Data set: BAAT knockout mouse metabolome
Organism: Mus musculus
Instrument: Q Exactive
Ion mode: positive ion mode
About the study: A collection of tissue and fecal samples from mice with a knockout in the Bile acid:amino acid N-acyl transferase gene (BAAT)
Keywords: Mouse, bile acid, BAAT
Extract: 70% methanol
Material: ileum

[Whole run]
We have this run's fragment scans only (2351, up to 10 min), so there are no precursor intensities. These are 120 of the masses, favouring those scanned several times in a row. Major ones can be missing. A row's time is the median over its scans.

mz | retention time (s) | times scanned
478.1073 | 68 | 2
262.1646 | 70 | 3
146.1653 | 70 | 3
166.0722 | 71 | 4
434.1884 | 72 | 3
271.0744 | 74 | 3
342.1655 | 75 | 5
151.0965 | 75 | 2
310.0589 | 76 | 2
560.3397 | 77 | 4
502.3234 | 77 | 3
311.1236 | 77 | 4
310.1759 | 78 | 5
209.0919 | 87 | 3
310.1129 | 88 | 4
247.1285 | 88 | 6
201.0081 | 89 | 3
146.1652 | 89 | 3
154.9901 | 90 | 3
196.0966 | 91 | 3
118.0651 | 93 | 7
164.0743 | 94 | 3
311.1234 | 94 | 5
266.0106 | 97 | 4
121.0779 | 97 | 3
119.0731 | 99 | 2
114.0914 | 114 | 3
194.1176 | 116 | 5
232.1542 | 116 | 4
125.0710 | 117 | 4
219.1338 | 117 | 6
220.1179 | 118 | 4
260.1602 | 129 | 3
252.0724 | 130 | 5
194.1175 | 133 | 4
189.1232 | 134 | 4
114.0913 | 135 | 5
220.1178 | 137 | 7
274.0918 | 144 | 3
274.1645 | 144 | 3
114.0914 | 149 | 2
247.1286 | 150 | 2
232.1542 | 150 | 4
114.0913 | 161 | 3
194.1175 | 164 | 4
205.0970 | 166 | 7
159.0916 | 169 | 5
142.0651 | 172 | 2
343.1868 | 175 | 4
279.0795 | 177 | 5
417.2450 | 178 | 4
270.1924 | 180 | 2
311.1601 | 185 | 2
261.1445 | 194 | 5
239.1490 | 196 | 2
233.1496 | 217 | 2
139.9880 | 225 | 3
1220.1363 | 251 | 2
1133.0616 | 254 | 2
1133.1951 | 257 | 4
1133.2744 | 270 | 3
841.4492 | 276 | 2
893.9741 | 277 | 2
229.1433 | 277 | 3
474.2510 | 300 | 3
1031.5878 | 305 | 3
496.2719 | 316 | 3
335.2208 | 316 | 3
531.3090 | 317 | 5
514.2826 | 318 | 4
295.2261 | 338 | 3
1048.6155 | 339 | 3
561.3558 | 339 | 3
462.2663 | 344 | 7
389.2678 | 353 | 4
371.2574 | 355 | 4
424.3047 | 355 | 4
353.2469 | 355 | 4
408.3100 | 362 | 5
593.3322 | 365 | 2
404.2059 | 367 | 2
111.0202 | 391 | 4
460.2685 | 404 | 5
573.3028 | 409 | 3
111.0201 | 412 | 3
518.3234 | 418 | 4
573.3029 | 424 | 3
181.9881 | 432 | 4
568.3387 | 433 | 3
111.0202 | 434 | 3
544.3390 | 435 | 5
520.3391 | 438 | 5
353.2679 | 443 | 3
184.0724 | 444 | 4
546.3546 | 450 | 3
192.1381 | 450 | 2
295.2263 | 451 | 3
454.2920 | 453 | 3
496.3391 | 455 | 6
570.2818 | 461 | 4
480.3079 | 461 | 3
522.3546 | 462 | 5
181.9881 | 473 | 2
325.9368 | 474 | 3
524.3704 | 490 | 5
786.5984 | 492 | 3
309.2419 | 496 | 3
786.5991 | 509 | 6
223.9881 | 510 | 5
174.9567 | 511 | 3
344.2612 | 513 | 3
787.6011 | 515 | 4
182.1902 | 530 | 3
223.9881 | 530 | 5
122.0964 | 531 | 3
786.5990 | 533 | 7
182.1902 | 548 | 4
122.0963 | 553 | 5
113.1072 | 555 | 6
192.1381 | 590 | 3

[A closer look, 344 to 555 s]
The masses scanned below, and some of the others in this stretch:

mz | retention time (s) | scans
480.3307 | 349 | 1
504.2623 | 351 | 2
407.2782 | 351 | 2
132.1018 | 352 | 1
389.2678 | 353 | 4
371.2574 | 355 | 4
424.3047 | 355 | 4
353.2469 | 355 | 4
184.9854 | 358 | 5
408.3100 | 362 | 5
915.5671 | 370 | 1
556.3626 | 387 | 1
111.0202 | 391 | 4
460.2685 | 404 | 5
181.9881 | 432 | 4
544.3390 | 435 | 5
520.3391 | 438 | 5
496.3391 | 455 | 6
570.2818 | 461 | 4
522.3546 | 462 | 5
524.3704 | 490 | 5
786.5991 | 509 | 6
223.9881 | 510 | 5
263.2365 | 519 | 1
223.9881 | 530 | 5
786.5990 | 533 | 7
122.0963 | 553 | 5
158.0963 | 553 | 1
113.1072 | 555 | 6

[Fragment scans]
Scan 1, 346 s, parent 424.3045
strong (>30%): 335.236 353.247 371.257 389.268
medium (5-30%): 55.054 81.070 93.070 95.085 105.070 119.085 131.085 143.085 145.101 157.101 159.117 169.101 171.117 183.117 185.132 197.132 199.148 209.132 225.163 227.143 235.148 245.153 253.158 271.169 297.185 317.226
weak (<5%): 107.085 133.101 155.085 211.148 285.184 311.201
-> Tentatively 7-Ketodeoxycholic acid, CC(CCC(=O)O)C1CCC2C3C(=O)CC4CC(O)CCC4(C)C3CC(O)C12C (C24H38O5, [M+NH4]+). Class: Steroids and steroid derivatives.
Candidates for C24H38O5 [M+NH4]+, with the chance of each: 7-Ketodeoxycholic acid, CC(CCC(=O)O)C1CCC2C3C(=O)CC4CC(O)CCC4(C)C3CC(O)C12C (0.65) | other (0.35)
Peak formulas, by exact mass: 55.054: C4H7+ | 81.070: C6H9+ | 93.070: C7H9+ | 95.085: C7H11+ | 105.070: C8H9+ | 107.085: C8H11+ | 119.085: C9H11+ | 131.085: C10H11+ | 133.101: C10H13+ | 143.085: C11H11+ | 145.101: C11H13+ | 155.085: C12H11+ | 157.101: C12H13+ | 159.117: C12H15+ | 169.101: C13H13+ | 171.117: C13H15+ | 183.117: C14H15+ | 185.132: C14H17+ | 197.132: C15H17+ | 199.148: C15H19+ | 209.132: C16H17+ | 211.148: C16H19+ | 225.163: C17H21+ | 227.143: C16H19O+ | 311.201: C21H27O2+ | 335.236: C24H31O+ | 353.247: C24H33O2+ | 371.257: C24H35O3+ (loss of 2 H2O + NH3) | 389.268: C24H37O4+ (loss of H2O + NH3)

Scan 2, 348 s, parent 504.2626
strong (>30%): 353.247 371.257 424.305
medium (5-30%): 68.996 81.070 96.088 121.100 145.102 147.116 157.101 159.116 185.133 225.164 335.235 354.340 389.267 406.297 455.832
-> Tentative composition C24H42NO8S+.

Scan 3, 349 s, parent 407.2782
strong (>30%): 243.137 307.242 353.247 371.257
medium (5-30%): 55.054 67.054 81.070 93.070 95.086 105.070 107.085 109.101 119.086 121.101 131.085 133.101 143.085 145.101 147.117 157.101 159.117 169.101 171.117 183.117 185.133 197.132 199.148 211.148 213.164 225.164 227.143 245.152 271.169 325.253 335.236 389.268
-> Elutes with scan 1, and the two masses fit one molecule, C24H38O5, as [M+NH4]+ there and [M+H]+ here. Going by this scan only: Level 2: 3-alpha-7-beta-12-keto | C24H38O5 | [M+H]+ | CC(CCC(=O)O)C1CCC2C3C(O)CC4CC(O)CCC4(C)C3CC(=O)C12C. Belongs to Steroids and steroid derivatives.
Peak formulas, by exact mass: 81.070: C6H9+ | 93.070: C7H9+ | 95.086: C7H11+ | 105.070: C8H9+ | 107.085: C8H11+ | 109.101: C8H13+ | 119.086: C9H11+ | 121.101: C9H13+ | 131.085: C10H11+ | 133.101: C10H13+ | 143.085: C11H11+ | 145.101: C11H13+ | 147.117: C11H15+ | 157.101: C12H13+ | 159.117: C12H15+ | 169.101: C13H13+ | 171.117: C13H15+ | 183.117: C14H15+ | 185.133: C14H17+ | 197.132: C15H17+ | 199.148: C15H19+ | 211.148: C16H19+ | 213.164: C16H21+ | 307.242: C23H31+ | 325.253: C23H33O+ | 335.236: C24H31O+ | 353.247: C24H33O2+ (loss of 3 H2O) | 371.257: C24H35O3+ (loss of 2 H2O) | 389.268: C24H37O4+ (loss of H2O)

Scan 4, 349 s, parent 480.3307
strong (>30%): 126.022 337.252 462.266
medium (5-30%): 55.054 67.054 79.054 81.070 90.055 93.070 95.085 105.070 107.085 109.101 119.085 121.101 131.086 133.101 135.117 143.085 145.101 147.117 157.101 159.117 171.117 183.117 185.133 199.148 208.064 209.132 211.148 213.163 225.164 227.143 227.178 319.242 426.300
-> Tentative composition C27H46NO6+. Class: Steroids and steroid derivatives.
Peak formulas, by exact mass: 55.054: C4H7+ | 67.054: C5H7+ | 79.054: C6H7+ | 81.070: C6H9+ | 90.055: C3H8NO2+ | 93.070: C7H9+ | 95.085: C7H11+ | 105.070: C8H9+ | 107.085: C8H11+ | 109.101: C8H13+ | 119.085: C9H11+ | 121.101: C9H13+ | 131.086: C10H11+ | 133.101: C10H13+ | 135.117: C10H15+ | 143.085: C11H11+ | 145.101: C11H13+ | 147.117: C11H15+ | 157.101: C12H13+ | 159.117: C12H15+ | 171.117: C13H15+ | 183.117: C14H15+ | 185.133: C14H17+ | 199.148: C15H19+ | 209.132: C16H17+ | 211.148: C16H19+ | 213.163: C16H21+ | 225.164: C17H21+ | 227.143: C16H19O+ | 227.178: C17H23+ | 319.242: C24H31+ | 337.252: C24H33O+ | 426.300: C27H40NO3+ (loss of 3 H2O)

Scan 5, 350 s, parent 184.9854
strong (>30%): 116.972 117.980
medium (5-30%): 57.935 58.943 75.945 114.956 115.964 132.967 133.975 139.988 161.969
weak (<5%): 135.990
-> Reads as inorganic or metal-containing ion.

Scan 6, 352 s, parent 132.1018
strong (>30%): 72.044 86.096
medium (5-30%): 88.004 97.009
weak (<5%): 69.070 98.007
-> Tentatively Leucine, CC(C)CC(N)C(=O)O or a related isomer (C6H13NO2, [M+H]+).
Peak formulas, by exact mass: 69.070: C5H9+ (loss of CH5NO2) | 72.044: C3H6NO+ (loss of C3H8O) | 86.096: C5H12N+ (loss of CH2O2)

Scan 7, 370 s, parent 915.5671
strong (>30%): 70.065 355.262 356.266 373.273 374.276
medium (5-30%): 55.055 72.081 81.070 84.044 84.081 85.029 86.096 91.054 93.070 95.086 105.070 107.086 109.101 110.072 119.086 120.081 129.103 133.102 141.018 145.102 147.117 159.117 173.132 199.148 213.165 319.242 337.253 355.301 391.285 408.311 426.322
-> Fragments with one fitting formula: 173.132 C13H17+, 159.117 C12H15+, 147.117 C11H15+, 141.018 C6H5O4+, 120.081 C8H10N+, 119.086 C9H11+, 109.101 C8H13+, 105.070 C8H9+, 95.086 C7H11+, 93.070 C7H9+, 91.054 C7H7+, 86.096 C5H12N+, 85.029 C4H5O2+, 84.081 C5H10N+, 84.044 C4H6NO+, 81.070 C6H9+, 72.081 C4H10N+, 70.065 C4H8N+, 55.055 C4H7+. Often a marker: 86.096 (leucine or isoleucine immonium), 84.081 (lysine or pipecolate immonium), 70.065 (proline immonium); isomers are possible. No confident formula. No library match.

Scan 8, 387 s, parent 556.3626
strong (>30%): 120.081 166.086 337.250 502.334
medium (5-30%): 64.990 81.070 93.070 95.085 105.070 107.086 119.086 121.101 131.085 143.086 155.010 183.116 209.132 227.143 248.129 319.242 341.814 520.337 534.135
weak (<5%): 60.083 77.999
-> Likely Phe-CA, CC(CCC(=O)NC(Cc1ccccc1)C(=O)O)C1CCC2C3C(O)CC4CC(O)CCC4(C)C3CC(O)C12C (C33H49NO6, [M+H]+). Class: Steroids and steroid derivatives.
Candidates for C33H49NO6 [M+H]+, with the chance of each: Phe-CA, CC(CCC(=O)NC(Cc1ccccc1)C(=O)O)C1CCC2C3C(O)CC4CC(O)CCC4(C)C3CC(O)C12C (0.78) | other (0.22)
Peak formulas, by exact mass: 81.070: C6H9+ | 93.070: C7H9+ (piece *Cc1ccccc1) | 95.085: C7H11+ | 105.070: C8H9+ | 107.086: C8H11+ | 119.086: C9H11+ | 120.081: C8H10N+ phenylalanine immonium | 121.101: C9H13+ | 131.085: C10H11+ | 143.086: C11H11+ | 166.086: C9H12NO2+ (piece *NC(Cc1ccccc1)C(=O)O) | 183.116: C14H15+ | 209.132: C16H17+ | 227.143: C16H19O+ | 248.129: C14H18NO3+ (piece *C(C)CCC(=O)NC(Cc1ccccc1)C(=O)O) | 319.242: C24H31+

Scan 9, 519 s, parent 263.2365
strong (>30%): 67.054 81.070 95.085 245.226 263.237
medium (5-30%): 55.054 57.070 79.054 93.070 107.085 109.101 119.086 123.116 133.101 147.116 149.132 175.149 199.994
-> The ion is C18H31O+. Class: Fatty Acyls.
Peak formulas, by exact mass: 55.054: C4H7+ | 57.070: C4H9+ | 67.054: C5H7+ | 79.054: C6H7+ | 81.070: C6H9+ | 93.070: C7H9+ | 95.085: C7H11+ | 107.085: C8H11+ | 109.101: C8H13+ | 119.086: C9H11+ | 123.116: C9H15+ | 133.101: C10H13+ | 147.116: C11H15+ | 149.132: C11H17+ | 175.149: C13H19+ (loss of C5H12O) | 245.226: C18H29+ (loss of H2O) | 263.237: C18H31O+ precursor

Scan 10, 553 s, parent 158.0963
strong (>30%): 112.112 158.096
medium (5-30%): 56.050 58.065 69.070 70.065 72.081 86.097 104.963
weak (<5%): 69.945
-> Fragments with one fitting formula: 58.065 C3H8N+, 56.050 C3H6N+. No confident formula. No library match.

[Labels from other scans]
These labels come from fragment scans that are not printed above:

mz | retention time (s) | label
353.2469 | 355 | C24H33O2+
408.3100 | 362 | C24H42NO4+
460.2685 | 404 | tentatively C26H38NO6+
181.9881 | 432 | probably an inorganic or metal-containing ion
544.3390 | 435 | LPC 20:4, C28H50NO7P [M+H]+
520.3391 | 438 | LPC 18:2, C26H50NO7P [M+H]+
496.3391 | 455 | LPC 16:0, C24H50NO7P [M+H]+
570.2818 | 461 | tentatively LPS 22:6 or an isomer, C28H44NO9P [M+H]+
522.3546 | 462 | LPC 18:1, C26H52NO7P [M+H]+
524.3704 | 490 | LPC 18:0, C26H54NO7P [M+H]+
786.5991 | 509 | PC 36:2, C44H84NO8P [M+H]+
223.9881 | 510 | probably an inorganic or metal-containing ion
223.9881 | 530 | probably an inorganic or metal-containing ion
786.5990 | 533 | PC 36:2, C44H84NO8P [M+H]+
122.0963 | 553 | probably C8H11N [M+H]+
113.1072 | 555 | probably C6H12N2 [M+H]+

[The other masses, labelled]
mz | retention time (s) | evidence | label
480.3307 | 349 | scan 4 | tentatively C27H46NO6+
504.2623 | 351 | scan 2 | tentatively C24H42NO8S+
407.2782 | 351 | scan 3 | putatively 3-alpha-7-beta-12-keto, C24H38O5 [M+H]+
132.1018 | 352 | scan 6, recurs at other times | tentatively Leucine or an isomer, C6H13NO2 [M+H]+ (perhaps background, or a peak's tail)
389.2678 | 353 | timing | probably [M+H-H2O]+ of the molecule that gives 407.2782 (putatively 3-alpha-7-beta-12-keto)
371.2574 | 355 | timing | probably [M+H-2H2O]+ of the molecule that gives 407.2782 (putatively 3-alpha-7-beta-12-keto)
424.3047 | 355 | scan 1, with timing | tentatively 7-Ketodeoxycholic acid, C24H38O5 [M+NH4]+, though it may just be [M+NH4]+ of the molecule that gives 407.2782 (putatively 3-alpha-7-beta-12-keto)
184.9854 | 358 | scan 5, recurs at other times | probably an inorganic or metal-containing ion (perhaps background, or a peak's tail)
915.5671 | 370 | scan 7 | not assigned
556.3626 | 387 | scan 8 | likely Phe-CA, C33H49NO6 [M+H]+
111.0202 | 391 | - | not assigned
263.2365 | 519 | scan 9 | C18H31O+
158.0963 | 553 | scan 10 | not assigned

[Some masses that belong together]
- At 351 s, 3 masses probably come from one molecule, putatively 3-alpha-7-beta-12-keto (C24H38O5): 407.2782 [M+H]+, 389.2678 [M+H-H2O]+ and 371.2574 [M+H-2H2O]+.